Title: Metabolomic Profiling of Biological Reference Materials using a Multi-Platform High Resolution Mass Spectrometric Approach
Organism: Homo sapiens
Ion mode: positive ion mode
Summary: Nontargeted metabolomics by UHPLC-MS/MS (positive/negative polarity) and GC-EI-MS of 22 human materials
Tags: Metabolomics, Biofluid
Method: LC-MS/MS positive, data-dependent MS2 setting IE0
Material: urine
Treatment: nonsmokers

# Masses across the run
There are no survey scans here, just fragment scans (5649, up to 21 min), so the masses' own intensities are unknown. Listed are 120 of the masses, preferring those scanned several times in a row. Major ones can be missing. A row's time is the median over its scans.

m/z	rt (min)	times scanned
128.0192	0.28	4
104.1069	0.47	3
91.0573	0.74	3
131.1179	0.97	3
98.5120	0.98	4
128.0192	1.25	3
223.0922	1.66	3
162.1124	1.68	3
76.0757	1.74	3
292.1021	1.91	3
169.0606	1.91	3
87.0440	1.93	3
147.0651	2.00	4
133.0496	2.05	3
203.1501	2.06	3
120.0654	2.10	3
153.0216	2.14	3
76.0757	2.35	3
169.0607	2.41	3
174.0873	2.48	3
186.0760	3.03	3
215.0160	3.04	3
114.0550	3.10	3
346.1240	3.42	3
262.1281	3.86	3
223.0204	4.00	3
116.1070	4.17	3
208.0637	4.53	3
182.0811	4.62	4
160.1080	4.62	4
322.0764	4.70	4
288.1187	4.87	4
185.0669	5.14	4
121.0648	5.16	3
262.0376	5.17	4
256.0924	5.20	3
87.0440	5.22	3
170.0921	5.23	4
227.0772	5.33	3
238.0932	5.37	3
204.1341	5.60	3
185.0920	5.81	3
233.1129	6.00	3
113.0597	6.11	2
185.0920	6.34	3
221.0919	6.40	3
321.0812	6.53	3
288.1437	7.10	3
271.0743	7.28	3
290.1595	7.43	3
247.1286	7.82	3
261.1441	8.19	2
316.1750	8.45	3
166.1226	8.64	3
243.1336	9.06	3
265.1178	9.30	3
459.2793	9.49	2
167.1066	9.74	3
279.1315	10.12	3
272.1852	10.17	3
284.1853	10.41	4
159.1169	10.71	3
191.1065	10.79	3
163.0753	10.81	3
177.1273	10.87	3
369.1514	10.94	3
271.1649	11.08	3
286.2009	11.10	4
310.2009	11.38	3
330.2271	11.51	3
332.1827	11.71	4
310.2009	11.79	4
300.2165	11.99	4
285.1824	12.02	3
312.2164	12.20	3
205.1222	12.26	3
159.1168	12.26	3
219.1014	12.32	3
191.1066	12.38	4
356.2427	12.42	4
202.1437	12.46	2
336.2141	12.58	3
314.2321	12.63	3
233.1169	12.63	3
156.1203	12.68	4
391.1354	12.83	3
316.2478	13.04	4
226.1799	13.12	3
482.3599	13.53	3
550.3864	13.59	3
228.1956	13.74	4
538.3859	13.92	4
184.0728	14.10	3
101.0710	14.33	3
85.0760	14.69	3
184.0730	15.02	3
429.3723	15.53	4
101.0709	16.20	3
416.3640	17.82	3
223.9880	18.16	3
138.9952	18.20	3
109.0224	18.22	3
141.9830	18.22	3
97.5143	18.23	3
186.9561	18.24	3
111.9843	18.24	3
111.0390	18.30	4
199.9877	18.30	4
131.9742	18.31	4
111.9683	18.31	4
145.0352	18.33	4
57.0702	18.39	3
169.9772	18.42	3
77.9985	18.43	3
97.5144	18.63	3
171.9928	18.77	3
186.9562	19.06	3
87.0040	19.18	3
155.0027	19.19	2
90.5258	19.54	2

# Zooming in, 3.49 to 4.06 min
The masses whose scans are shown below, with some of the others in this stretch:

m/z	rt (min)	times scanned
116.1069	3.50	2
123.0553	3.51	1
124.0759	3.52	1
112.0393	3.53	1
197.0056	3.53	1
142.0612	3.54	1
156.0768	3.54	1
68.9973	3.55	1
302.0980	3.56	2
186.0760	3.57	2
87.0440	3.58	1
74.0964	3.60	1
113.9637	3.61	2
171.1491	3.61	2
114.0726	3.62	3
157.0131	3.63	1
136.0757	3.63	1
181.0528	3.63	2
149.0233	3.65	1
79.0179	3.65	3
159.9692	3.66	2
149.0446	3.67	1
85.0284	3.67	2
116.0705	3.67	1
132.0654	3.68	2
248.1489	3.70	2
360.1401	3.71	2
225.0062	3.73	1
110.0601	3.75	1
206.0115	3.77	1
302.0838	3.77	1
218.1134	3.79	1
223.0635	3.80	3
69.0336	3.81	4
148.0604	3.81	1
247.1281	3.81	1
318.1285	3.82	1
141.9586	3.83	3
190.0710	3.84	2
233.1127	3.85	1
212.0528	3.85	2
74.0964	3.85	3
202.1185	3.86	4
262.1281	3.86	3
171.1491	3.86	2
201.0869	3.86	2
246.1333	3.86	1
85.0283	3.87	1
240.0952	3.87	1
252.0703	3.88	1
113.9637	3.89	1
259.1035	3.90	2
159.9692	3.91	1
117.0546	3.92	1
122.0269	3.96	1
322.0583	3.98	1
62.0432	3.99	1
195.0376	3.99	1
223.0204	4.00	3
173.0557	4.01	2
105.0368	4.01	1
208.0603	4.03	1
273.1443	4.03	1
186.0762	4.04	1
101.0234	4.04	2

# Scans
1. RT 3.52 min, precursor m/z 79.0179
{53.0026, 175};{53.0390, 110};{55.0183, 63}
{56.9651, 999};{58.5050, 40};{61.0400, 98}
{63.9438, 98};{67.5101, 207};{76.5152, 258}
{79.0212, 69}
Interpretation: The ion is C5H3O+. May be an in-source fragment. Some main peaks are unassigned, so the spectrum may be mixed.

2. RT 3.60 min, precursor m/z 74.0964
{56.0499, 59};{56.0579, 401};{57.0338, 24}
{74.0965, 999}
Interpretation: The ion is C4H12N+.

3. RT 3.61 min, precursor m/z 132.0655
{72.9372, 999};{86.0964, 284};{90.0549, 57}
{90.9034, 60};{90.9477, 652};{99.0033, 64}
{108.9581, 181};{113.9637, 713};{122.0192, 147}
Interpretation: Ion formula probably C5H10NO3+. Some main peaks are unassigned, so the spectrum may be mixed.

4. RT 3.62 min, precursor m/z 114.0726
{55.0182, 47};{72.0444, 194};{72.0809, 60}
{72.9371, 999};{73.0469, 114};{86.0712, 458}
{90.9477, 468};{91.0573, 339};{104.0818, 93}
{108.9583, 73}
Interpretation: Formula: undetermined. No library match.

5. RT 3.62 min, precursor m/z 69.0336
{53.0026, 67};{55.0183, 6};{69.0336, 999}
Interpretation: Ion formula probably C4H5O+. May be an in-source fragment.
Annotated peaks:
  53.0026 C3HO+ loss of CH4
  55.0183 C3H3O+ loss of CH2
  69.0336 C4H5O+ precursor

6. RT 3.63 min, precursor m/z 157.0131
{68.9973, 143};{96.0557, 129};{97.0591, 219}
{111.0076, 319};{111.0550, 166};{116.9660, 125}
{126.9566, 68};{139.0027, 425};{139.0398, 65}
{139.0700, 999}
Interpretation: Ion C6H5O5+, likely [M+H]+ of C6H4O5; structure open.

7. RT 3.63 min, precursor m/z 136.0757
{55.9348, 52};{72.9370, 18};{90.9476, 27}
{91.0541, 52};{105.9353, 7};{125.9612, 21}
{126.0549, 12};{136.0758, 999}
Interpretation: Ion formula probably C8H10NO+.

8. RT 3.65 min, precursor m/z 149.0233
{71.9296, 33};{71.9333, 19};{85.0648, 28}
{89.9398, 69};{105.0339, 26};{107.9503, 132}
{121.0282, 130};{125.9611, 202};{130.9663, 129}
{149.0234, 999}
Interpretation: Reads as inorganic or metal-containing ion.

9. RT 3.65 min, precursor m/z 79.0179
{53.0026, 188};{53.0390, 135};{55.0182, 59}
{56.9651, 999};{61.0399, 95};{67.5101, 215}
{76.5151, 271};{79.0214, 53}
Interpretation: The ion is C5H3O+. May be an in-source fragment. Some main peaks are unassigned, so the spectrum may be mixed.

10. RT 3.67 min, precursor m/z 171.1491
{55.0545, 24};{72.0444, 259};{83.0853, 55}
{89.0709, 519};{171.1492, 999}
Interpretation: Ion C9H19N2O+, likely [M+H]+ of C9H18N2O; structure open.
Annotated peaks:
  55.0545 C4H7+ loss of C5H12N2O
  72.0444 C3H6NO+ loss of C6H13N
  83.0853 C6H11+ loss of C3H8N2O
  89.0709 C3H9N2O+ loss of C6H10
  171.1492 C9H19N2O+ precursor
Possible structures for C9H18N2O [M+H]+ (probability):
  3-Cyclohexyl-1,1-dimethylurea, CN(C)C(=O)NC1CCCCC1 (0.28)
  other (0.72)

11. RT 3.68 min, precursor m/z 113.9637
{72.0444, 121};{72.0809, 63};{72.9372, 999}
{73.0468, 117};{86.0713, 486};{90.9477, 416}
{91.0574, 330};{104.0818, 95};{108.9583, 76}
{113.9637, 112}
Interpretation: Likely iron adduct ion: FeC2H4NO+. A better scan would help confirm this.

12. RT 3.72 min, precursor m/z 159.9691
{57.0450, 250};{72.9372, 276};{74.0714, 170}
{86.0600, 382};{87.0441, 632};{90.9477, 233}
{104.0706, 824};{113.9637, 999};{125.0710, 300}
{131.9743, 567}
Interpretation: Reads as inorganic or metal-containing ion. A better scan would help confirm this.

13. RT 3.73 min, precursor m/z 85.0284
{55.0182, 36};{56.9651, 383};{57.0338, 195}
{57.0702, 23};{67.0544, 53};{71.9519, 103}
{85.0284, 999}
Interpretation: Ion C4H5O2+, likely [M+H]+ of C4H4O2; structure open.

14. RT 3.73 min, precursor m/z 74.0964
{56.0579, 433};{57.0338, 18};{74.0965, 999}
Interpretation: The ion is C4H12N+.

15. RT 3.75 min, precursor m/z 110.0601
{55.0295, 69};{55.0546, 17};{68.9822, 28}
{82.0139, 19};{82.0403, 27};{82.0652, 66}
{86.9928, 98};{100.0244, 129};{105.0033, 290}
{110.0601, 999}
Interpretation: The ion is C6H8NO+.

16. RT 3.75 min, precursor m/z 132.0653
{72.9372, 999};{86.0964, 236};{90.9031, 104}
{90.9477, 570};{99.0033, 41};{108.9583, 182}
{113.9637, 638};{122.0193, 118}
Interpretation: Ion formula probably C5H10NO3+. May be an in-source fragment. Some main peaks are unassigned, so the spectrum may be mixed.

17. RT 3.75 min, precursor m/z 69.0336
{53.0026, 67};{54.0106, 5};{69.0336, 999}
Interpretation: Ion formula probably C4H5O+. A better scan would help confirm this.
Annotated peaks:
  53.0026 C3HO+ loss of CH4
  69.0336 C4H5O+ precursor
Possible structures for C4H6O2 [M+H-H2O]+ (probability):
  Crotonic acid, CC=CC(=O)O (0.09)
  Methacrylic acid, C=C(C)C(=O)O (0.05)
  other (0.86)

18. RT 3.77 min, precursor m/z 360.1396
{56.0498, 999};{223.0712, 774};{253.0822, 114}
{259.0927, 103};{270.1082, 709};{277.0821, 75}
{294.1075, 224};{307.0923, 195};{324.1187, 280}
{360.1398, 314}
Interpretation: [M+H]+ of C14H21N3O8; a weak lead is Cn1cc(C2OC(CO)C(O)C2O)c(=O)n(CCC(N)C(=O)O)c1=O or something close to it.
Annotated peaks:
  56.0498 C3H6N+
  223.0712 C10H11N2O4+ loss of C4H11NO4
  253.0822 C11H13N2O5+ loss of C3H9NO3
  259.0927 C10H15N2O6+ loss of C4H7NO2
  270.1082 C11H16N3O5+ loss of C3H6O3
  277.0821 C13H13N2O5+
  294.1075 C13H16N3O5+
  307.0923 C14H15N2O6+ loss of 2 H2O + NH3
  324.1187 C14H18N3O6+ loss of 2 H2O
  360.1398 C14H22N3O8+ precursor
Possible structures for C14H21N3O8 [M+H]+ (probability):
  Cn1cc(C2OC(CO)C(O)C2O)c(=O)n(CCC(N)C(=O)O)c1=O (0.32)
  CC1(c2c[nH]c(=O)n(CCC(N)C(=O)O)c2=O)OC(CO)C(O)C1O (0.08)
  CC1(C2OC(CO)C(O)C2O)C=NC(=O)N(CCC(N)C(=O)O)C1=O (0.07)
  other (0.53)

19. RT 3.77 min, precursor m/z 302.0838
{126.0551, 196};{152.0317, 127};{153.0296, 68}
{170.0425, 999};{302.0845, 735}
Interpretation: Ion C10H17NNaO8+, likely [M+Na]+ of C10H17NO8; structure open.
Annotated peaks:
  126.0551 C6H8NO2+ loss of C4H9NaO6
  152.0317 C5H7NNaO3+ loss of C5H10O5
  170.0425 C5H9NNaO4+ loss of C5H8O4
  302.0845 C10H17NNaO8+ precursor
Possible structures for C10H17NO8 [M+Na]+ (probability):
  CC(=O)NC(COC1OCC(O)C(O)C1O)C(=O)O (in silico) (0.14)
  other (0.86)

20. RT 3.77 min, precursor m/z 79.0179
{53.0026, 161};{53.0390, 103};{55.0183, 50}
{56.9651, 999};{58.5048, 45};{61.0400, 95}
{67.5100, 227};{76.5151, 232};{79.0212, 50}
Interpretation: The ion is C5H3O+. This ion alone may not settle the call. Some main peaks are unassigned, so the spectrum may be mixed.

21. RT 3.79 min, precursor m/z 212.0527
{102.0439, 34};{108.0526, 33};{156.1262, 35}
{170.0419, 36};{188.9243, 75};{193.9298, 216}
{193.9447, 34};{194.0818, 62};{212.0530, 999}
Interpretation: Ion formula probably C7H11NNaO5+. A better scan would help confirm this.

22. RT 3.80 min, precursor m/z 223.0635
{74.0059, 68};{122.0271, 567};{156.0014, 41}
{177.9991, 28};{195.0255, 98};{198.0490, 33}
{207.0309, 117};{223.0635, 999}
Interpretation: Reads as siloxane background ion. A better scan would help confirm this.

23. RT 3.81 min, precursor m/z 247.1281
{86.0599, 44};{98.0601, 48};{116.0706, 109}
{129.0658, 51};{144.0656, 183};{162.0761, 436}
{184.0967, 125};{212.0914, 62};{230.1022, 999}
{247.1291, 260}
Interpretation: Tentatively 2-(4-aminobutanoylamino)hexanedioic acid, NCCCC(=O)NC(CCCC(=O)O)C(=O)O (C10H18N2O5, [M+H]+). Class: Carboxylic acids and derivatives.
Annotated peaks:
  86.0599 C4H8NO+ loss of C6H11NO4
  98.0601 C5H8NO+ loss of C5H11NO4
  116.0706 C5H10NO2+ loss of C5H9NO3
  129.0658 C5H9N2O2+ loss of C5H10O3
  144.0656 C6H10NO3+ loss of C4H9NO2
  162.0761 C6H12NO4+ loss of C4H7NO
  184.0967 C9H14NO3+ loss of CH5NO2
  212.0914 C10H14NO4+ loss of H2O + NH3
  230.1022 C10H16NO5+ loss of NH3
  247.1291 C10H19N2O5+ precursor
Possible structures for C10H18N2O5 [M+H]+ (probability):
  2-(4-aminobutanoylamino)hexanedioic acid, NCCCC(=O)NC(CCCC(=O)O)C(=O)O (0.59)
  other (0.41)

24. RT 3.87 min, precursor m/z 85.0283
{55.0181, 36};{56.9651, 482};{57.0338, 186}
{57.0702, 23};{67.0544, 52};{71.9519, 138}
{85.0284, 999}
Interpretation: Ion C4H5O2+, likely [M+H]+ of C4H4O2; structure open.

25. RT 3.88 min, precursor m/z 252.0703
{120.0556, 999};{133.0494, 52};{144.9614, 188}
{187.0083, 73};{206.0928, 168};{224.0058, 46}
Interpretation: Fragments with one fitting formula: 133.0494 C5H9O4+. Formula: undetermined. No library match.

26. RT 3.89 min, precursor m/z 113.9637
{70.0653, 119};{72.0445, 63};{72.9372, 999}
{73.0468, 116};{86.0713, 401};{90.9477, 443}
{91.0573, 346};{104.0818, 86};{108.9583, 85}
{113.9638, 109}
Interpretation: Likely iron adduct ion: FeC2H4NO+.

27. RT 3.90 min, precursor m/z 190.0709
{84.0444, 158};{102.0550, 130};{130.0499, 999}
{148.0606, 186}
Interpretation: Level 2: N-acetyl-dl-glutamic acid | C7H11NO5 | [M+H]+ | CC(O)=NC(CCC(=O)O)C(=O)O. (Organic acids and derivatives > Carboxylic acids and derivatives).
Annotated peaks:
  84.0444 C4H6NO+ loss of C3H6O4
  102.0550 C4H8NO2+ loss of C3H4O3
  130.0499 C5H8NO3+ (piece *CC(N=C(C)O)C(=O)O)
  148.0606 C5H10NO4+ loss of C2H2O

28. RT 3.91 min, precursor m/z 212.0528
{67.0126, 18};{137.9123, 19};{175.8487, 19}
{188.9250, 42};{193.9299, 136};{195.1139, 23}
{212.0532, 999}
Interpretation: Comes out with scan 27, and together they fit one molecule, C7H11NO5, as [M+H]+ there and [M+Na]+ here. The ion is then C7H11NNaO5+.

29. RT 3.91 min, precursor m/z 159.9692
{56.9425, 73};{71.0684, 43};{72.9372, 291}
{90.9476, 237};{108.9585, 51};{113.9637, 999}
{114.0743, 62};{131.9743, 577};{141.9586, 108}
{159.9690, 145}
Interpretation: Reads as inorganic or metal-containing ion.

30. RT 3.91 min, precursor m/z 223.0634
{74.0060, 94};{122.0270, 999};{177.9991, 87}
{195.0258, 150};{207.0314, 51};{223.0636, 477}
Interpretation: Reads as siloxane background ion. A better scan would help confirm this.

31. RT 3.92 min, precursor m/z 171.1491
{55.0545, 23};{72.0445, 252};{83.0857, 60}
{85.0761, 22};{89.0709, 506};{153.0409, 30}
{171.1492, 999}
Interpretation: Ion C9H19N2O+, likely [M+H]+ of C9H18N2O; structure open.
Annotated peaks:
  55.0545 C4H7+ loss of C5H12N2O
  72.0445 C3H6NO+ loss of C6H13N
  83.0857 C6H11+ loss of C3H8N2O
  85.0761 C4H9N2+ loss of C5H10O
  89.0709 C3H9N2O+ loss of C6H10
  171.1492 C9H19N2O+ precursor
Possible structures for C9H18N2O [M+H]+ (probability):
  3-Cyclohexyl-1,1-dimethylurea, CN(C)C(=O)NC1CCCCC1 (0.28)
  other (0.72)

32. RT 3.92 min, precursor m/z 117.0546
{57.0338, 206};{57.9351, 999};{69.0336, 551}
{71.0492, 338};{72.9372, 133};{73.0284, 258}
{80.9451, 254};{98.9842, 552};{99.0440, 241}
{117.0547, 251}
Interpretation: Ion C5H9O3+, likely [M+H]+ of C5H8O3; structure open.

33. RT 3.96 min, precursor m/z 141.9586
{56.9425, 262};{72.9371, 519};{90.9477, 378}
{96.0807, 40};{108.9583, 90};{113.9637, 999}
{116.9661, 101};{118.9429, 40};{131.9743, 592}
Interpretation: Reads as inorganic or metal-containing ion.

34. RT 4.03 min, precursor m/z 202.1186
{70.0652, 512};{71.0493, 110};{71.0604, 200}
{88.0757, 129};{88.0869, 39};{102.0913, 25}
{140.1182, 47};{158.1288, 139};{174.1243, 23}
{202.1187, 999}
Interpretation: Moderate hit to 2-Oxo-5-(3,3-dimethylguanidine-1-yl)pentanoic acid, CN(C)C(=N)NCCCC(=O)C(=O)O; C8H15N3O3 as [M+H]+. The formula is firmer than the structure.
Annotated peaks:
  70.0652 C4H8N+ loss of C4H8N2O3
  71.0604 C3H7N2+ loss of C5H9NO3
  88.0869 C3H10N3+ loss of C5H6O3
  140.1182 C7H14N3+ loss of CH2O3
  158.1288 C7H16N3O+ loss of CO2
  174.1243 C7H16N3O2+ loss of CO
  202.1187 C8H16N3O3+ precursor

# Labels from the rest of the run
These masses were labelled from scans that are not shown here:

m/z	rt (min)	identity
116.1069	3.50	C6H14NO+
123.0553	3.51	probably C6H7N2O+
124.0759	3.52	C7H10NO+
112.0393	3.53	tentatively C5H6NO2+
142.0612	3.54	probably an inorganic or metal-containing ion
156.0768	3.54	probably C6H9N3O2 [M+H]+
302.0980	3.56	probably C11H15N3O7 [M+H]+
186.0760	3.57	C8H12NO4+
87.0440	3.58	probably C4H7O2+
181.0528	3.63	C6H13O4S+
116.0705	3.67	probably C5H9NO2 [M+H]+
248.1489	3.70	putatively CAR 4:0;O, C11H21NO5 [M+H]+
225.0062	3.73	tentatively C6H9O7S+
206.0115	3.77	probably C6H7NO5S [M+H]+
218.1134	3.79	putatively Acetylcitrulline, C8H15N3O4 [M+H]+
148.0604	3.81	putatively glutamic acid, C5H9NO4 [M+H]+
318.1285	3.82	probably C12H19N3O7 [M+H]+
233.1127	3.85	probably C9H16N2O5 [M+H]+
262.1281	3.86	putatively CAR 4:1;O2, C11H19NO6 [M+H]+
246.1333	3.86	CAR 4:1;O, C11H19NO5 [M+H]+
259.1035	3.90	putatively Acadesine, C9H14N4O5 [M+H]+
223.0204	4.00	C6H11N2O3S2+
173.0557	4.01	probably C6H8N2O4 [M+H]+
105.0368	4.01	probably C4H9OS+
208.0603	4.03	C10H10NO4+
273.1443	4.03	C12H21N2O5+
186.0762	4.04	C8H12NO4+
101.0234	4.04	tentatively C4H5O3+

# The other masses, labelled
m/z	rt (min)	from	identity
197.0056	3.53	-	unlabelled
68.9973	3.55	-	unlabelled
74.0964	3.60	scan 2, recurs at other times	probably C4H12N+ (perhaps background, or a peak's tail)
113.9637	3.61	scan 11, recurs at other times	probably an iron adduct ion (perhaps background, or a peak's tail)
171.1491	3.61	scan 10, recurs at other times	probably C9H18N2O [M+H]+ (perhaps background, or a peak's tail)
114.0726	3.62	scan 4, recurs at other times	unlabelled (perhaps background, or a peak's tail)
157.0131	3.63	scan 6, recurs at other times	probably C6H4O5 [M+H]+ (perhaps background, or a peak's tail)
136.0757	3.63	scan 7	tentatively C8H10NO+
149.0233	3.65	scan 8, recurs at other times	probably an inorganic or metal-containing ion (perhaps background, or a peak's tail)
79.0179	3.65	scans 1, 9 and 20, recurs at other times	probably C5H3O+ (the spectrum may be mixed) (perhaps background, or a peak's tail)
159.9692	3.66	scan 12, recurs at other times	probably an inorganic or metal-containing ion (perhaps background, or a peak's tail)
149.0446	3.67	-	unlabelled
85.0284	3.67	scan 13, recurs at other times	probably C4H4O2 [M+H]+ (perhaps background, or a peak's tail)
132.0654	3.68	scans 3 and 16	tentatively C5H10NO3+ (the spectrum may be mixed)
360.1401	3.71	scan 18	tentatively Cn1cc(C2OC(CO)C(O)C2O)c(=O)n(CCC(N)C(=O)O)c1=O or an isomer, C14H21N3O8 [M+H]+
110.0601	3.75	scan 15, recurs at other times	probably C6H8NO+ (perhaps background, or a peak's tail)
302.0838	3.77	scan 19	probably C10H17NO8 [M+Na]+
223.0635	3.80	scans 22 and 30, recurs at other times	probably a siloxane background ion (perhaps background, or a peak's tail)
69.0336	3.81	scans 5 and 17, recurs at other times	tentatively C4H5O+ (perhaps background, or a peak's tail)
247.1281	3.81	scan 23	tentatively 2-(4-aminobutanoylamino)hexanedioic acid, C10H18N2O5 [M+H]+
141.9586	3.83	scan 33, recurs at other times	probably an inorganic or metal-containing ion (perhaps background, or a peak's tail)
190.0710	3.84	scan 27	putatively N-acetyl-dl-glutamic acid, C7H11NO5 [M+H]+
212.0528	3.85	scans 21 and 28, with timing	probably [M+Na]+ of the molecule that gives 190.0710 (putatively N-acetyl-dl-glutamic acid)
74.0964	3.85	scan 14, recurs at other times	probably C4H12N+ (perhaps background, or a peak's tail)
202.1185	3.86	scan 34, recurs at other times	tentatively 2-Oxo-5-(3,3-dimethylguanidine-1-yl)pentanoic acid or an isomer, C8H15N3O3 [M+H]+ (perhaps background, or a peak's tail)
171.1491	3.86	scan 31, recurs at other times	probably C9H18N2O [M+H]+ (perhaps background, or a peak's tail)
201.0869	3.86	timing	probably [M+H-NH3]+ of the molecule that gives 218.1134 (putatively Acetylcitrulline)
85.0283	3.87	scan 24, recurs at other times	probably C4H4O2 [M+H]+ (perhaps background, or a peak's tail)
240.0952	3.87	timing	probably [M+Na]+ of the molecule that gives 218.1134 (putatively Acetylcitrulline)
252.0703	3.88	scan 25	unlabelled
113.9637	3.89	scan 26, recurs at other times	probably an iron adduct ion (perhaps background, or a peak's tail)
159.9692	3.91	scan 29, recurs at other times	probably an inorganic or metal-containing ion (perhaps background, or a peak's tail)
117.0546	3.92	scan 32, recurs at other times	probably C5H8O3 [M+H]+ (perhaps background, or a peak's tail)
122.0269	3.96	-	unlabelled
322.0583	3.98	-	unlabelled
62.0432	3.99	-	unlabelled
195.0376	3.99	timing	probably [M+Na]+ of the molecule that gives 173.0557 (C6H8N2O4)

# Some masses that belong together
- At 3.79 min, 3 masses probably come from one molecule, putatively Acetylcitrulline (C8H15N3O4): 218.1134 [M+H]+, 240.0952 [M+Na]+ and 201.0869 [M+H-NH3]+.
- At 3.84 min, 2 masses probably come from one molecule, putatively N-acetyl-dl-glutamic acid (C7H11NO5): 190.0710 [M+H]+ and 212.0528 [M+Na]+.
- At 4.01 min, 2 masses probably come from one molecule, C6H8N2O4: 173.0557 [M+H]+ and 195.0376 [M+Na]+.